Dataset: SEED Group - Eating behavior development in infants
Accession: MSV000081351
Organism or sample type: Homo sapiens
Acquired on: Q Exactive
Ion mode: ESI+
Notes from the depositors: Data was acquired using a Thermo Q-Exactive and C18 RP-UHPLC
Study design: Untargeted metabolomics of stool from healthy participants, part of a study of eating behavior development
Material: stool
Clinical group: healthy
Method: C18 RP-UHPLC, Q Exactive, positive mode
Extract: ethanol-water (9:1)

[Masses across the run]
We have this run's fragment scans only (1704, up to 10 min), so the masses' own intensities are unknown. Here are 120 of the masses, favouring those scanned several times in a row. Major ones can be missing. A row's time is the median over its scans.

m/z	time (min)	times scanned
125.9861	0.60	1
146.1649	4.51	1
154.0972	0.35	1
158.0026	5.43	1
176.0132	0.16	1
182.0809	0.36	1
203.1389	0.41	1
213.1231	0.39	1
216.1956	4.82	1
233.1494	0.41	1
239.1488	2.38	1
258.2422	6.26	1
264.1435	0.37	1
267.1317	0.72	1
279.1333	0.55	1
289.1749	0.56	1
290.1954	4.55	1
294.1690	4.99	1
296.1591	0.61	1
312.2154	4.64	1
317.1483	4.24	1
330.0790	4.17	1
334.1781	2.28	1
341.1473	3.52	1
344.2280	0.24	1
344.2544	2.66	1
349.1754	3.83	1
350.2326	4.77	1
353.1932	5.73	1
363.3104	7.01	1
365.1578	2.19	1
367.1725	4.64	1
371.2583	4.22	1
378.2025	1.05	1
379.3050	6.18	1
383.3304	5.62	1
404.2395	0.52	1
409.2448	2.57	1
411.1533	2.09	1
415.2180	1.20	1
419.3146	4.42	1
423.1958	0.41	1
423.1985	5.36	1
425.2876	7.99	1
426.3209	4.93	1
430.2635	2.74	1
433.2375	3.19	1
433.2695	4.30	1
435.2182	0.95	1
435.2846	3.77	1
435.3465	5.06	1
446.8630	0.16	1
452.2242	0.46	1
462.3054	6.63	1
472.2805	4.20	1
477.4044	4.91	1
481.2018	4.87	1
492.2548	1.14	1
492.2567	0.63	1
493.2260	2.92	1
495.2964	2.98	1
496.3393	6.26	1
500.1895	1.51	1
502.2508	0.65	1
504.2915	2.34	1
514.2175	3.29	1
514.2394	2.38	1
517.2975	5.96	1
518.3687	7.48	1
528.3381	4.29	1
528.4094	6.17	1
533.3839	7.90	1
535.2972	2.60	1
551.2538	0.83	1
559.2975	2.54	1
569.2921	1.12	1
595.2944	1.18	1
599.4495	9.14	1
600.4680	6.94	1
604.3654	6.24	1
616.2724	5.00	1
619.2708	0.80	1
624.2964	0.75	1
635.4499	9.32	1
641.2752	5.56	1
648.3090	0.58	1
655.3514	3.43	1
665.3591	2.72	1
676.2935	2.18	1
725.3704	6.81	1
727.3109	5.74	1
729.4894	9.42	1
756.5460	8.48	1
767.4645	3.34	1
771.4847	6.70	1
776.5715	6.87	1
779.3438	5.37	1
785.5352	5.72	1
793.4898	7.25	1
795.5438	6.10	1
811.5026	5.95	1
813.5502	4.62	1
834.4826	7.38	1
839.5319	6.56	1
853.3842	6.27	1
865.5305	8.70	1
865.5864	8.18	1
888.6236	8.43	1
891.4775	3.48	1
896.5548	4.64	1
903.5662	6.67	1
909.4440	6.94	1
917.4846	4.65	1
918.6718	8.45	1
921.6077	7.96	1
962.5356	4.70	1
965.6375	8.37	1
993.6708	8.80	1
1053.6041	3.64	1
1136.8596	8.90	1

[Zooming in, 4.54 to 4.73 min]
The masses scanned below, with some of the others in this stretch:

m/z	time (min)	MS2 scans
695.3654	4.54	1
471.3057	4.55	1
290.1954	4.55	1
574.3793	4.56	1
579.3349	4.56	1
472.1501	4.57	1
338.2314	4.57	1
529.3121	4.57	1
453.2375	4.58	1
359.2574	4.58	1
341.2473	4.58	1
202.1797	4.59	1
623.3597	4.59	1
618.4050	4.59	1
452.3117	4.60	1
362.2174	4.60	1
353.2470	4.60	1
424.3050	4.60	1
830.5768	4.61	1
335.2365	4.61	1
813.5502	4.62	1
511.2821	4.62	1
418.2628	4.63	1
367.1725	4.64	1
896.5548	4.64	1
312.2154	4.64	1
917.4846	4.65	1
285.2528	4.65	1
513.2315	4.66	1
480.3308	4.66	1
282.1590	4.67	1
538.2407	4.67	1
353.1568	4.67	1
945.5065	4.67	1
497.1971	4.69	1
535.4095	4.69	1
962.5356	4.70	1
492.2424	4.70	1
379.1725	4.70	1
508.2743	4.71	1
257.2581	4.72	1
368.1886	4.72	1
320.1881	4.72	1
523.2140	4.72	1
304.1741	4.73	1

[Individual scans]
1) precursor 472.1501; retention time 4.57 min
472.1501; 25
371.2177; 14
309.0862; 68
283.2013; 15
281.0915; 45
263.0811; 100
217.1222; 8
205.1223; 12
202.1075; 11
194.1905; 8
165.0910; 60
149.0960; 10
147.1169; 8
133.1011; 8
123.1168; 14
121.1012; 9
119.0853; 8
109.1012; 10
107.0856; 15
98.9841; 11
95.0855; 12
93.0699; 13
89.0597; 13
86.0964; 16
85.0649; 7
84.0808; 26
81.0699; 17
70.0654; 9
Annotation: Likely formula C26H21N3O6 ([M+H]+, ion C26H22N3O6+).
Assigned peaks: 70.0654 = C4H8N+; 81.0699 = C6H9+; 84.0808 = C5H10N+; 85.0649 = C5H9O+; 93.0699 = C7H9+; 95.0855 = C7H11+; 107.0856 = C8H11+; 109.1012 = C8H13+; 119.0853 = C9H11+; 121.1012 = C9H13+; 149.0960 = C10H13O+; 165.0910 = C10H13O2+; 263.0811 = C16H11N2O2+; 281.0915 = C16H13N2O3+ (loss of C10H9NO3); 309.0862 = C17H13N2O4+ (loss of C9H9NO2); 472.1501 = C26H22N3O6+ (precursor)
Ranked candidates for C26H21N3O6 [M+H]+: O=C(NC(Cc1ccc(O)cc1)C(=O)O)c1cc2c([nH]c3ccccc32)c(-c2ccc(CO)o2)n1 (in silico) 20%; other 80%

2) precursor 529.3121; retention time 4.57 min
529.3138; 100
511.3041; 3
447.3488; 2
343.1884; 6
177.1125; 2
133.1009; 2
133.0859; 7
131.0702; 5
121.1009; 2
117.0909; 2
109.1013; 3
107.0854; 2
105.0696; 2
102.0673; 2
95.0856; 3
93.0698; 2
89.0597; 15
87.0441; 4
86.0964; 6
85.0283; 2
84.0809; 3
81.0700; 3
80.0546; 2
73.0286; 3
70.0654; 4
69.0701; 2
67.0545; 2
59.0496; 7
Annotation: Small ions: 131.0702 C6H11O3+, 121.1009 C9H13+, 117.0909 C6H13O2+, 109.1013 C8H13+, 107.0854 C8H11+, 105.0696 C8H9+, 95.0856 C7H11+, 93.0698 C7H9+, 89.0597 C4H9O2+, 87.0441 C4H7O2+, 86.0964 C5H12N+, 85.0283 C4H5O2+, 84.0809 C5H10N+, 81.0700 C6H9+, 73.0286 C3H5O2+, 70.0654 C4H8N+, 69.0701 C5H9+, 67.0545 C5H7+, 59.0496 C3H7O+.

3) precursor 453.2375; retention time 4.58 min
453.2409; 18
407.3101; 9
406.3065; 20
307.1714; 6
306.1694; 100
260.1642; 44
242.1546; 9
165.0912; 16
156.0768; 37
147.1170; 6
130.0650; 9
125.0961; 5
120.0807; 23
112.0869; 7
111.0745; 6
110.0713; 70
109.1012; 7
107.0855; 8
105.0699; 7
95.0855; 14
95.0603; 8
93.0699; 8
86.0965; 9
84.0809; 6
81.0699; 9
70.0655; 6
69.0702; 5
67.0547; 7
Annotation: Small ions: 156.0768 C6H10N3O2+, 147.1170 C11H15+, 130.0650 C9H8N+, 125.0961 C8H13O+, 120.0807 C8H10N+, 112.0869 C5H10N3+, 110.0713 C5H8N3+, 109.1012 C8H13+, 107.0855 C8H11+, 105.0699 C8H9+, 95.0855 C7H11+, 95.0603 C5H7N2+, 93.0699 C7H9+, 86.0965 C5H12N+, 84.0809 C5H10N+, 81.0699 C6H9+, 70.0655 C4H8N+, 69.0702 C5H9+, 67.0547 C5H7+.

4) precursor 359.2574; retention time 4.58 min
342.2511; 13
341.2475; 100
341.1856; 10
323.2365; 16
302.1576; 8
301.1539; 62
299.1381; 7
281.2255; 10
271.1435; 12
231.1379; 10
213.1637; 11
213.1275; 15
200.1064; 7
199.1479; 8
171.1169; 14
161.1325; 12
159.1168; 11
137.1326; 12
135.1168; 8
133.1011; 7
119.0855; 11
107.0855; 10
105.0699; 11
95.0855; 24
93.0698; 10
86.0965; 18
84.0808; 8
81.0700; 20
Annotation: Neutral losses: H2O to 341.2475, 2 H2O to 323.2365. Small ions: 171.1169 C13H15+, 161.1325 C12H17+, 159.1168 C12H15+, 137.1326 C10H17+, 135.1168 C10H15+, 119.0855 C9H11+, 107.0855 C8H11+, 105.0699 C8H9+, 95.0855 C7H11+, 93.0698 C7H9+, 86.0965 C5H12N+, 84.0808 C5H10N+, 81.0700 C6H9+.

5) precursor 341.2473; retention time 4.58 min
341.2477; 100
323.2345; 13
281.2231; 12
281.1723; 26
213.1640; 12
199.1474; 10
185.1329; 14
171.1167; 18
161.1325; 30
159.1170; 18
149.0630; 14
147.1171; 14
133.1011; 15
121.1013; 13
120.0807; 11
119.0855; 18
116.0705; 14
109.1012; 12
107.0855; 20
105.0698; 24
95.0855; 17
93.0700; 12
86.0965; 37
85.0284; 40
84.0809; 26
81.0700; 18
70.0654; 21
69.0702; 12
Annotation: Small ions: 171.1167 C13H15+, 161.1325 C12H17+, 159.1170 C12H15+, 147.1171 C11H15+, 121.1013 C9H13+, 120.0807 C8H10N+, 119.0855 C9H11+, 116.0705 C5H10NO2+, 109.1012 C8H13+, 107.0855 C8H11+, 105.0698 C8H9+, 95.0855 C7H11+, 93.0700 C7H9+, 86.0965 C5H12N+, 85.0284 C4H5O2+, 84.0809 C5H10N+, 81.0700 C6H9+, 70.0654 C4H8N+, 69.0702 C5H9+.

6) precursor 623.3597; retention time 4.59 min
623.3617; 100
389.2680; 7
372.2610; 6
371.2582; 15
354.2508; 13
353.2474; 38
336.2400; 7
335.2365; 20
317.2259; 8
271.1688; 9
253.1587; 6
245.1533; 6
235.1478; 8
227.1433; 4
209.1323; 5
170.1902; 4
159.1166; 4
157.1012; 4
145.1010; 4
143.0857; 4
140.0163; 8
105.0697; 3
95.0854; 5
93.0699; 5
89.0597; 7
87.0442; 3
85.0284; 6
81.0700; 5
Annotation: Likely formula C28H56O13 ([M+Na]+, ion C28H56NaO13+). This ion alone may not settle the call.
Assigned peaks: 81.0700 = C6H9+; 85.0284 = C4H5O2+; 87.0442 = C4H7O2+; 89.0597 = C4H9O2+; 93.0699 = C7H9+; 95.0854 = C7H11+; 105.0697 = C8H9+; 143.0857 = C11H11+; 145.1010 = C11H13+; 157.1012 = C12H13+; 159.1166 = C12H15+; 209.1323 = C16H17+; 227.1433 = C16H19O+; 235.1478 = C18H19+; 245.1533 = C16H21O2+; 253.1587 = C18H21O+; 271.1688 = C18H23O2+; 317.2259 = C24H29+; 335.2365 = C24H31O+; 623.3617 = C28H56NaO13+ (precursor)

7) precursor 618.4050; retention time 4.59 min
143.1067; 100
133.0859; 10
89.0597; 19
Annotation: Comes out with scan 6, and the two masses fit one molecule, C28H56O13, as [M+Na]+ there and [M+NH4]+ here. Likely CCCCCC(=O)OCCOCCOCCOCCOCCOCCOCCOCCOCCOCCOCCO (C28H56O13, [M+NH4]+).
Assigned peaks: 89.0597 = C4H9O2+; 143.1067 = C8H15O2+
Ranked candidates for C28H56O13 [M+NH4]+: CCCCCC(=O)OCCOCCOCCOCCOCCOCCOCCOCCOCCOCCOCCO 72%; CCC(C)(C)C(=O)OCCOCCOCCOCCOCCOCCOCCOCCOCCOCCOCCO 3%; other 25%

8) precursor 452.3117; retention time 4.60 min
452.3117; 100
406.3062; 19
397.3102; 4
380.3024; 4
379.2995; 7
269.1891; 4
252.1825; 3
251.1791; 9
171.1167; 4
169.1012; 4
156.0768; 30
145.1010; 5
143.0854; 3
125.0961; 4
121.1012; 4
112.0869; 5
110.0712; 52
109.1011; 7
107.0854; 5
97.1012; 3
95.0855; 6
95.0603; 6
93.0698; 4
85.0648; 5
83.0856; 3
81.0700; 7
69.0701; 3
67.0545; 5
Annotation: Likely formula C24H41N3O5 ([M+H]+, ion C24H42N3O5+).
Assigned peaks: 67.0545 = C5H7+; 69.0701 = C5H9+; 81.0700 = C6H9+; 83.0856 = C6H11+; 85.0648 = C5H9O+; 93.0698 = C7H9+; 95.0603 = C5H7N2+; 95.0855 = C7H11+; 97.1012 = C7H13+; 107.0854 = C8H11+; 109.1011 = C8H13+; 110.0712 = C5H8N3+; 112.0869 = C5H10N3+; 121.1012 = C9H13+; 125.0961 = C8H13O+; 143.0854 = C11H11+; 145.1010 = C11H13+; 156.0768 = C6H10N3O2+; 169.1012 = C13H13+; 171.1167 = C13H15+; 406.3062 = C23H40N3O3+ (loss of CH2O2); 452.3117 = C24H42N3O5+ (precursor)
Ranked candidates for C24H41N3O5 [M+H]+: O=C(O)CCCCCCCCCCCCCCCCC(=O)NC(Cc1cnc[nH]1)C(=O)O (in silico) 11%; other 89%

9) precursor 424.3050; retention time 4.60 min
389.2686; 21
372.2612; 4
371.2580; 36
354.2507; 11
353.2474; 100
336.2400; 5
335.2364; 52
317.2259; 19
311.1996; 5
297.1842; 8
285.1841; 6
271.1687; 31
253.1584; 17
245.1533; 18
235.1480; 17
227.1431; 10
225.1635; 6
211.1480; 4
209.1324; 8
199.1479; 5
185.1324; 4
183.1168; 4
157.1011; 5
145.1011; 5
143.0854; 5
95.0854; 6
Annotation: [M+NH4]+ of C24H38O5; best candidate, uncertain: 7-Ketodeoxycholic acid, CC(CCC(=O)O)C1CCC2C3C(=O)CC4CC(O)CCC4(C)C3CC(O)C12C. Likely class: Steroids and steroid derivatives.
Assigned peaks: 95.0854 = C7H11+; 143.0854 = C11H11+; 145.1011 = C11H13+; 157.1011 = C12H13+; 183.1168 = C14H15+; 185.1324 = C14H17+; 199.1479 = C15H19+; 209.1324 = C16H17+; 211.1480 = C16H19+; 225.1635 = C17H21+; 227.1431 = C16H19O+; 311.1996 = C21H27O2+; 335.2364 = C24H31O+; 353.2474 = C24H33O2+; 371.2580 = C24H35O3+ (loss of 2 H2O + NH3); 389.2686 = C24H37O4+ (loss of H2O + NH3)
Ranked candidates for C24H38O5 [M+NH4]+: 7-Ketodeoxycholic acid, CC(CCC(=O)O)C1CCC2C3C(=O)CC4CC(O)CCC4(C)C3CC(O)C12C 67%; other 33%

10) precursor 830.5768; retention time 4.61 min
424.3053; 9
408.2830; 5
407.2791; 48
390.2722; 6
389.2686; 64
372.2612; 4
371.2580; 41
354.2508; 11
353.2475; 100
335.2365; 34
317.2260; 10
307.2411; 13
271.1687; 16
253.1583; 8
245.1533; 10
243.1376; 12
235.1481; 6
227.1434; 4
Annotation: Elutes with scan 9, and the two masses fit one molecule, C24H38O5, as [M+NH4]+ there and [2M+NH4]+ here. Going by this scan only: Tentatively CC(CCC(=O)O)C1CCC2C3C(=O)C(O)C4CC(O)CCC4(C)C3CCC12C or a related isomer (C24H38O5, [2M+NH4]+). Likely class: Steroids and steroid derivatives. This ion alone may not settle the call.
Assigned peaks: 227.1434 = C16H19O+; 235.1481 = C18H19+; 243.1376 = C16H19O2+; 245.1533 = C16H21O2+; 253.1583 = C18H21O+; 271.1687 = C18H23O2+; 307.2411 = C23H31+; 317.2260 = C24H29+; 335.2365 = C24H31O+; 353.2475 = C24H33O2+; 371.2580 = C24H35O3+; 389.2686 = C24H37O4+; 407.2791 = C24H39O5+; 424.3053 = C24H42NO5+

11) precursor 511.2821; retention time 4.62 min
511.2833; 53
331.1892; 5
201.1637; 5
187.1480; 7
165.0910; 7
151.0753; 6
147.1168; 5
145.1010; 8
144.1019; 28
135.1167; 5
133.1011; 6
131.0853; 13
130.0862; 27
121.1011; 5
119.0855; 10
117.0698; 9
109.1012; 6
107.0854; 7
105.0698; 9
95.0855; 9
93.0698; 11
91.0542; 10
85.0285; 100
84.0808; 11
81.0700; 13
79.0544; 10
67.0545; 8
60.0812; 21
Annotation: Small ions: 145.1010 C11H13+, 144.1019 C7H14NO2+, 135.1167 C10H15+, 131.0853 C10H11+, 130.0862 C6H12NO2+, 121.1011 C9H13+, 119.0855 C9H11+, 117.0698 C9H9+, 109.1012 C8H13+, 107.0854 C8H11+, 105.0698 C8H9+, 95.0855 C7H11+, 93.0698 C7H9+, 91.0542 C7H7+, 85.0285 C4H5O2+, 84.0808 C5H10N+, 81.0700 C6H9+, 79.0544 C6H7+, 67.0545 C5H7+, 60.0812 C3H10N+. Ranked ion formulas (unconfirmed): C26H43N2O6S+ 0.22.

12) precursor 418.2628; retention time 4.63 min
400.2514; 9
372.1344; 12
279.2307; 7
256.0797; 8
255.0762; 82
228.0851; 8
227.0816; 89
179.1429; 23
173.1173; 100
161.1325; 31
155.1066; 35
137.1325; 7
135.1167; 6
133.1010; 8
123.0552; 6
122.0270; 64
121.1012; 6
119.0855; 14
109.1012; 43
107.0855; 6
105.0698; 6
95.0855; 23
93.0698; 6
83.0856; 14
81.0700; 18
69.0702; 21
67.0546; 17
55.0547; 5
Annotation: Likely formula C21H39NO5S ([M+H]+, ion C21H40NO5S+). Likely class: Fatty Acyls.
Assigned peaks: 55.0547 = C4H7+; 67.0546 = C5H7+; 69.0702 = C5H9+; 81.0700 = C6H9+; 83.0856 = C6H11+; 93.0698 = C7H9+; 95.0855 = C7H11+; 105.0698 = C8H9+; 107.0855 = C8H11+; 109.1012 = C8H13+; 119.0855 = C9H11+; 121.1012 = C9H13+; 122.0270 = C3H8NO2S+; 135.1167 = C10H15+; 137.1325 = C10H17+; 155.1066 = C9H15O2+; 161.1325 = C12H17+; 173.1173 = C9H17O3+; 179.1429 = C12H19O+; 279.2307 = C18H31O2+ (loss of C3H9NO3S); 400.2514 = C21H38NO4S+ (loss of H2O)

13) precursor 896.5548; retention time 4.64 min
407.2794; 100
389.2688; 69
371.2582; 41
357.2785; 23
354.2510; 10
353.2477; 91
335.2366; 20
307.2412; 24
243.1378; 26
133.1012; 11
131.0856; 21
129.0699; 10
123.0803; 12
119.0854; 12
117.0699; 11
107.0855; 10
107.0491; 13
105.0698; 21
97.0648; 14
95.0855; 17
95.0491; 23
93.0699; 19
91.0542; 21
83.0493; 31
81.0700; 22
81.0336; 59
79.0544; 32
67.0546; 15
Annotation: Small ions: 131.0856 C10H11+, 129.0699 C10H9+, 123.0803 C8H11O+, 119.0854 C9H11+, 117.0699 C9H9+, 107.0855 C8H11+, 107.0491 C7H7O+, 105.0698 C8H9+, 97.0648 C6H9O+, 95.0855 C7H11+, 95.0491 C6H7O+, 93.0699 C7H9+, 91.0542 C7H7+, 83.0493 C5H7O+, 81.0700 C6H9+, 81.0336 C5H5O+, 79.0544 C6H7+, 67.0546 C5H7+.

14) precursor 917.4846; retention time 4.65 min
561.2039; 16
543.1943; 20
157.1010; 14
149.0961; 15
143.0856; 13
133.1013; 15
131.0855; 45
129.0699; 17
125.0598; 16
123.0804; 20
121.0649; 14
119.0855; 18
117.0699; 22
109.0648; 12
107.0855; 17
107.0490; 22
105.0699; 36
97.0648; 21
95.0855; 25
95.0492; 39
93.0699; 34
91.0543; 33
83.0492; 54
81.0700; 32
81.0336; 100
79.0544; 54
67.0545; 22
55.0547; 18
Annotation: Small ions: 157.1010 C12H13+, 149.0961 C10H13O+, 143.0856 C11H11+, 131.0855 C10H11+, 129.0699 C10H9+, 125.0598 C7H9O2+, 123.0804 C8H11O+, 121.0649 C8H9O+, 119.0855 C9H11+, 117.0699 C9H9+, 109.0648 C7H9O+, 107.0855 C8H11+, 107.0490 C7H7O+, 105.0699 C8H9+, 97.0648 C6H9O+, 95.0855 C7H11+, 95.0492 C6H7O+, 93.0699 C7H9+, 91.0543 C7H7+, 83.0492 C5H7O+, 81.0700 C6H9+, 81.0336 C5H5O+, 79.0544 C6H7+, 67.0545 C5H7+, 55.0547 C4H7+. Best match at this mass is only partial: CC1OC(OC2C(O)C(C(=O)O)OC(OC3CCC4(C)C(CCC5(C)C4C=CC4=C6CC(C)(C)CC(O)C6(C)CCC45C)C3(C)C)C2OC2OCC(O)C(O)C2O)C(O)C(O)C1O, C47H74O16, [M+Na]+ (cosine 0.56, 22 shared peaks).

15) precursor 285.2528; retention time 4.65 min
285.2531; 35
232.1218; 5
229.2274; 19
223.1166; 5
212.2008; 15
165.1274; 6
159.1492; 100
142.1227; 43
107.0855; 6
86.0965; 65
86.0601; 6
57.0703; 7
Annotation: Likely formula C16H32N2O2 ([M+H]+, ion C16H33N2O2+). Likely class: Carboxylic acids and derivatives.
Assigned peaks: 57.0703 = C4H9+; 86.0601 = C4H8NO+ (loss of C12H25NO); 86.0965 = C5H12N+ (loss of C11H21NO2); 107.0855 = C8H11+; 142.1227 = C8H16NO+ (loss of C8H17NO); 159.1492 = C8H19N2O+ (loss of C8H14O); 212.2008 = C13H26NO+ (loss of C3H7NO); 229.2274 = C13H29N2O+ (loss of C3H4O); 285.2531 = C16H33N2O2+ (precursor)
Ranked candidates for C16H32N2O2 [M+H]+: CCCCCCCC(=O)NCCCCCNC(=O)CC (in silico) 12%; other 88%

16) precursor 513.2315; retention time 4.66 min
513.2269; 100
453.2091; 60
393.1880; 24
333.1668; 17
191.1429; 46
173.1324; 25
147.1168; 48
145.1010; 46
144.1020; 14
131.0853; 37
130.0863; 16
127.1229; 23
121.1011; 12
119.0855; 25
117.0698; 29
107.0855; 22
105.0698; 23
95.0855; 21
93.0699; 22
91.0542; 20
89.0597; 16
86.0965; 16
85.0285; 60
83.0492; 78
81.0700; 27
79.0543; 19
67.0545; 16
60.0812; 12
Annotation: Small ions: 173.1324 C13H17+, 147.1168 C11H15+, 145.1010 C11H13+, 144.1020 C7H14NO2+, 131.0853 C10H11+, 130.0863 C6H12NO2+, 127.1229 C7H15N2+, 121.1011 C9H13+, 119.0855 C9H11+, 117.0698 C9H9+, 107.0855 C8H11+, 105.0698 C8H9+, 95.0855 C7H11+, 93.0699 C7H9+, 91.0542 C7H7+, 89.0597 C4H9O2+, 86.0965 C5H12N+, 85.0285 C4H5O2+, 83.0492 C5H7O+, 81.0700 C6H9+, 79.0543 C6H7+, 67.0545 C5H7+, 60.0812 C3H10N+.

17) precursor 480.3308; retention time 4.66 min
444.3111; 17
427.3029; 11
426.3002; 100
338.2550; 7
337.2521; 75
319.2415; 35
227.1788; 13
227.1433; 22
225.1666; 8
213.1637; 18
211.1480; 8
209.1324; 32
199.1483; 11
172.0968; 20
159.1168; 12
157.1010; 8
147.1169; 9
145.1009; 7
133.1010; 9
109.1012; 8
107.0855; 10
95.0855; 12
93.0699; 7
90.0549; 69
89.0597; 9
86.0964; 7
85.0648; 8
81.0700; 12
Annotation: Ala-CA, CC(NC(=O)CCC(C)C1CCC2C3C(O)CC4CC(O)CCC4(C)C3CC(O)C12C)C(=O)O or a close isomer (C27H45NO6, [M+H]+). Likely class: Steroids and steroid derivatives.
Assigned peaks: 81.0700 = C6H9+; 85.0648 = C5H9O+; 86.0964 = C5H12N+; 90.0549 = C3H8NO2+; 93.0699 = C7H9+; 95.0855 = C7H11+; 107.0855 = C8H11+; 109.1012 = C8H13+; 145.1009 = C11H13+; 147.1169 = C11H15+; 157.1010 = C12H13+; 159.1168 = C12H15+; 172.0968 = C8H14NO3+; 199.1483 = C15H19+; 209.1324 = C16H17+; 211.1480 = C16H19+; 213.1637 = C16H21+; 227.1433 = C16H19O+; 227.1788 = C17H23+; 319.2415 = C24H31+; 337.2521 = C24H33O+; 426.3002 = C27H40NO3+ (loss of 3 H2O); 444.3111 = C27H42NO4+ (loss of 2 H2O)
Ranked candidates for C27H45NO6 [M+H]+: Ala-CA, CC(NC(=O)CCC(C)C1CCC2C3C(O)CC4CC(O)CCC4(C)C3CC(O)C12C)C(=O)O 18%; CC(CCC(=O)NCCC(=O)O)C1CCC2C3C(O)CC4CC(O)CCC4(C)C3CC(O)C12C 3%; other 79%

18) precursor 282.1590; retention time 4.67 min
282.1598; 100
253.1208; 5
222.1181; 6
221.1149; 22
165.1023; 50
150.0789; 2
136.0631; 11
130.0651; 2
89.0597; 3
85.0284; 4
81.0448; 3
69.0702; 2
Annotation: Small ions: 165.1023 C9H13N2O+, 89.0597 C4H9O2+, 81.0448 C4H5N2+.

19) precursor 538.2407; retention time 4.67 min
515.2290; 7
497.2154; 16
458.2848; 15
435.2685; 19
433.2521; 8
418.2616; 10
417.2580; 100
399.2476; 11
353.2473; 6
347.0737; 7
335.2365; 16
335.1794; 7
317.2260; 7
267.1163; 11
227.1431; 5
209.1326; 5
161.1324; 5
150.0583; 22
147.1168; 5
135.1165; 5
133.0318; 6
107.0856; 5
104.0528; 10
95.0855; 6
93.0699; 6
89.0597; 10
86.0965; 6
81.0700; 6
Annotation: Neutral losses: SO3 to 458.2848. Small ions: 161.1324 C12H17+, 147.1168 C11H15+, 135.1165 C10H15+, 95.0855 C7H11+, 93.0699 C7H9+, 89.0597 C4H9O2+, 86.0965 C5H12N+, 81.0700 C6H9+.

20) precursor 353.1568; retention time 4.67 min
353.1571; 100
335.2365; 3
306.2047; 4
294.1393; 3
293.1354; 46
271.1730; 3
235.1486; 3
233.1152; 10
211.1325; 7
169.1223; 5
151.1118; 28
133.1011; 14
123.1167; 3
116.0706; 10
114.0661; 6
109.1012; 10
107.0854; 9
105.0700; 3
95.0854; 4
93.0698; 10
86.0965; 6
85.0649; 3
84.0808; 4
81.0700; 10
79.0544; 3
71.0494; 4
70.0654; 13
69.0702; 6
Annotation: Neutral losses: C2H4O2 to 293.1354. Small ions: 169.1223 C10H17O2+, 151.1118 C10H15O+, 123.1167 C9H15+, 116.0706 C5H10NO2+, 114.0661 C4H8N3O+, 109.1012 C8H13+, 107.0854 C8H11+, 105.0700 C8H9+, 95.0854 C7H11+, 93.0698 C7H9+, 86.0965 C5H12N+, 85.0649 C5H9O+, 84.0808 C5H10N+, 81.0700 C6H9+, 79.0544 C6H7+, 71.0494 C4H7O+, 70.0654 C4H8N+, 69.0702 C5H9+. Ranked ion formulas (unconfirmed): C14H21N6O5+ 0.22.

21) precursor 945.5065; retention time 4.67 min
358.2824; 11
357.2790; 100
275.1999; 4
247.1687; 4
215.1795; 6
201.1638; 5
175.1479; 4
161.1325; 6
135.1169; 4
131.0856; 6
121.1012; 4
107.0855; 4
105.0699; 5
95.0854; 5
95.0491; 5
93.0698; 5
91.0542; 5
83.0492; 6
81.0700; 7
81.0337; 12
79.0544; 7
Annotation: Ion formula C48H81O14S2+; adduct and structure open. A better scan would help confirm this.
Assigned peaks: 79.0544 = C6H7+; 81.0337 = C5H5O+; 81.0700 = C6H9+; 83.0492 = C5H7O+; 91.0542 = C7H7+; 93.0698 = C7H9+; 95.0491 = C6H7O+; 95.0854 = C7H11+; 105.0699 = C8H9+; 107.0855 = C8H11+; 121.1012 = C9H13+; 131.0856 = C10H11+; 135.1169 = C10H15+; 161.1325 = C12H17+; 175.1479 = C13H19+; 201.1638 = C15H21+; 215.1795 = C16H23+; 247.1687 = C16H23O2+; 275.1999 = C18H27O2+; 357.2790 = C24H37O2+
Ranked candidates for C24H40O7S [2M+H]+: Ursodeoxycholic acid 3-sulfate, CC(CCC(=O)O)C1CCC2C3C(O)CC4CC(OS(=O)(=O)O)CCC4(C)C3CCC12C 11%; CC(CCC(=O)O)C1CCC2C3CCC4CC(OS(=O)(=O)O)CCC4(C)C3CC(O)C12C 10%; deoxycholic acid 12-sulfate, CC(CCC(=O)O)C1CCC2C3CCC4CC(O)CCC4(C)C3CC(OS(=O)(=O)O)C12C 4%; Chenodeoxycholic acid sulfate, CC(CCC(=O)O)C1CCC2C3C(OS(=O)(=O)O)CC4CC(O)CCC4(C)C3CCC12C 3%; other 72%

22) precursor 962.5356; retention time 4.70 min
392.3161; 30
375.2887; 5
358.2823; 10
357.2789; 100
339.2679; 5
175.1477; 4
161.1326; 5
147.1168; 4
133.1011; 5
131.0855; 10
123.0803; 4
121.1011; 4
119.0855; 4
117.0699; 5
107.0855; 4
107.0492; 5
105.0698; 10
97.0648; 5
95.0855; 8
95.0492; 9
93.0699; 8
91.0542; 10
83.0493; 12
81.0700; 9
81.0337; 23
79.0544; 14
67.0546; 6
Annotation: Tentatively CC(CCC(=O)O)C1CCC2C3CCC4CC(OS(=O)(=O)O)CCC4(C)C3CC(O)C12C or a related isomer (C24H40O7S, [2M+NH4]+). This ion alone may not settle the call.
Assigned peaks: 67.0546 = C5H7+; 79.0544 = C6H7+; 81.0337 = C5H5O+; 81.0700 = C6H9+; 83.0493 = C5H7O+; 91.0542 = C7H7+; 93.0699 = C7H9+; 95.0492 = C6H7O+; 95.0855 = C7H11+; 97.0648 = C6H9O+; 105.0698 = C8H9+; 107.0492 = C7H7O+; 107.0855 = C8H11+; 117.0699 = C9H9+; 119.0855 = C9H11+; 121.1011 = C9H13+; 123.0803 = C8H11O+; 131.0855 = C10H11+; 147.1168 = C11H15+; 161.1326 = C12H17+; 175.1477 = C13H19+; 339.2679 = C24H35O+; 357.2789 = C24H37O2+; 375.2887 = C24H39O3+; 392.3161 = C24H42NO3+

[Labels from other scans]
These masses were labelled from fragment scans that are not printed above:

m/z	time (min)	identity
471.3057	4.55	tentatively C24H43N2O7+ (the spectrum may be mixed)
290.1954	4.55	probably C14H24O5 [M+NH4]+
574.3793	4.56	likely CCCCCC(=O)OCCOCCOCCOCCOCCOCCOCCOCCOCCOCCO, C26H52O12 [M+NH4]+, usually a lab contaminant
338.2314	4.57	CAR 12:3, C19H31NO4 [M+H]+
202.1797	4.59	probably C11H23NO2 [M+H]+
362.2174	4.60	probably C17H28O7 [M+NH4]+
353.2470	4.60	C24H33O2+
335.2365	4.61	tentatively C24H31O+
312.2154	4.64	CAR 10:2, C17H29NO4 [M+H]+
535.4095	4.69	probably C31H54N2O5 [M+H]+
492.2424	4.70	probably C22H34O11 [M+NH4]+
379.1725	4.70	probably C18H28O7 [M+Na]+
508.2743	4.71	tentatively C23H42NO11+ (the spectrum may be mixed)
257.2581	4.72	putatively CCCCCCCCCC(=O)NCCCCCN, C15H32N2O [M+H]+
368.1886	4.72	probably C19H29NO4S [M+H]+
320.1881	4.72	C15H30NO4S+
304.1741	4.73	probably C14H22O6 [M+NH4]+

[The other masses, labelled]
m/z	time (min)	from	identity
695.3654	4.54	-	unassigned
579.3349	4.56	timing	probably [M+Na]+ of the molecule that gives 574.3793 (likely CCCCCC(=O)OCCOCCOCCOCCOCCOCCOCCOCCOCCOCCO), usually a lab contaminant
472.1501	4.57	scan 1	probably C26H21N3O6 [M+H]+
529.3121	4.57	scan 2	unassigned
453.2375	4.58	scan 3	unassigned
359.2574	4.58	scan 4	unassigned
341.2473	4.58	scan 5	unassigned
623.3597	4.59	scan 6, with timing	probably [M+Na]+ of the molecule that gives 618.4050 (likely CCCCCC(=O)OCCOCCOCCOCCOCCOCCOCCOCCOCCOCCOCCO), usually a lab contaminant
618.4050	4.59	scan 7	likely CCCCCC(=O)OCCOCCOCCOCCOCCOCCOCCOCCOCCOCCOCCO, C28H56O13 [M+NH4]+, usually a lab contaminant
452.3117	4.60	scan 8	probably C24H41N3O5 [M+H]+
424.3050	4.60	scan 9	tentatively 7-Ketodeoxycholic acid, C24H38O5 [M+NH4]+
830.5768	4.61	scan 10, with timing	tentatively CC(CCC(=O)O)C1CCC2C3C(=O)C(O)C4CC(O)CCC4(C)C3CCC12C or an isomer, C24H38O5 [2M+NH4]+, though it may just be [2M+NH4]+ of the molecule that gives 424.3050 (tentatively 7-Ketodeoxycholic acid)
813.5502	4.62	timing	probably [2M+H]+ of the molecule that gives 424.3050 (tentatively 7-Ketodeoxycholic acid)
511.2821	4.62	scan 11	unassigned
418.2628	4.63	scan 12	probably C21H39NO5S [M+H]+
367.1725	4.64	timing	probably [M+Na]+ of the molecule that gives 362.2174 (C17H28O7)
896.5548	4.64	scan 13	unassigned
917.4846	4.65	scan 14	unassigned
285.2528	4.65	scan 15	probably C16H32N2O2 [M+H]+
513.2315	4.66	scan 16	unassigned
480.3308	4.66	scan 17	Ala-CA or an isomer, C27H45NO6 [M+H]+
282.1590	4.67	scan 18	unassigned
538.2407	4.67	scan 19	unassigned
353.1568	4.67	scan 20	unassigned
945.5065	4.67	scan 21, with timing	probably [2M+H]+ of the molecule that gives 962.5356 (C24H40O7S)
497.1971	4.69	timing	probably [M+Na]+ of the molecule that gives 492.2424 (C22H34O11)
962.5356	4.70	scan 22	tentatively CC(CCC(=O)O)C1CCC2C3CCC4CC(OS(=O)(=O)O)CCC4(C)C3CC(O)C12C or an isomer, C24H40O7S [2M+NH4]+
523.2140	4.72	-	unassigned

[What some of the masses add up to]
- At 4.56 min, 2 masses probably come from one molecule, likely CCCCCC(=O)OCCOCCOCCOCCOCCOCCOCCOCCOCCOCCO (C26H52O12), usually a lab contaminant: 574.3793 [M+NH4]+ and 579.3349 [M+Na]+.
- At 4.59 min, 2 masses probably come from one molecule, likely CCCCCC(=O)OCCOCCOCCOCCOCCOCCOCCOCCOCCOCCOCCO (C28H56O13), usually a lab contaminant: 618.4050 [M+NH4]+ and 623.3597 [M+Na]+.
- At 4.60 min, 2 masses probably come from one molecule, C17H28O7: 362.2174 [M+NH4]+ and 367.1725 [M+Na]+.
- At 4.60 min, 2 masses probably come from one molecule, tentatively 7-Ketodeoxycholic acid (C24H38O5): 424.3050 [M+NH4]+ and 813.5502 [2M+H]+.
- At 4.70 min, 2 masses probably come from one molecule, tentatively CC(CCC(=O)O)C1CCC2C3CCC4CC(OS(=O)(=O)O)CCC4(C)C3CC(O)C12C or an isomer (C24H40O7S): 962.5356 [2M+NH4]+ and 945.5065 [2M+H]+.
- At 4.70 min, 2 masses probably come from one molecule, C22H34O11: 492.2424 [M+NH4]+ and 497.1971 [M+Na]+.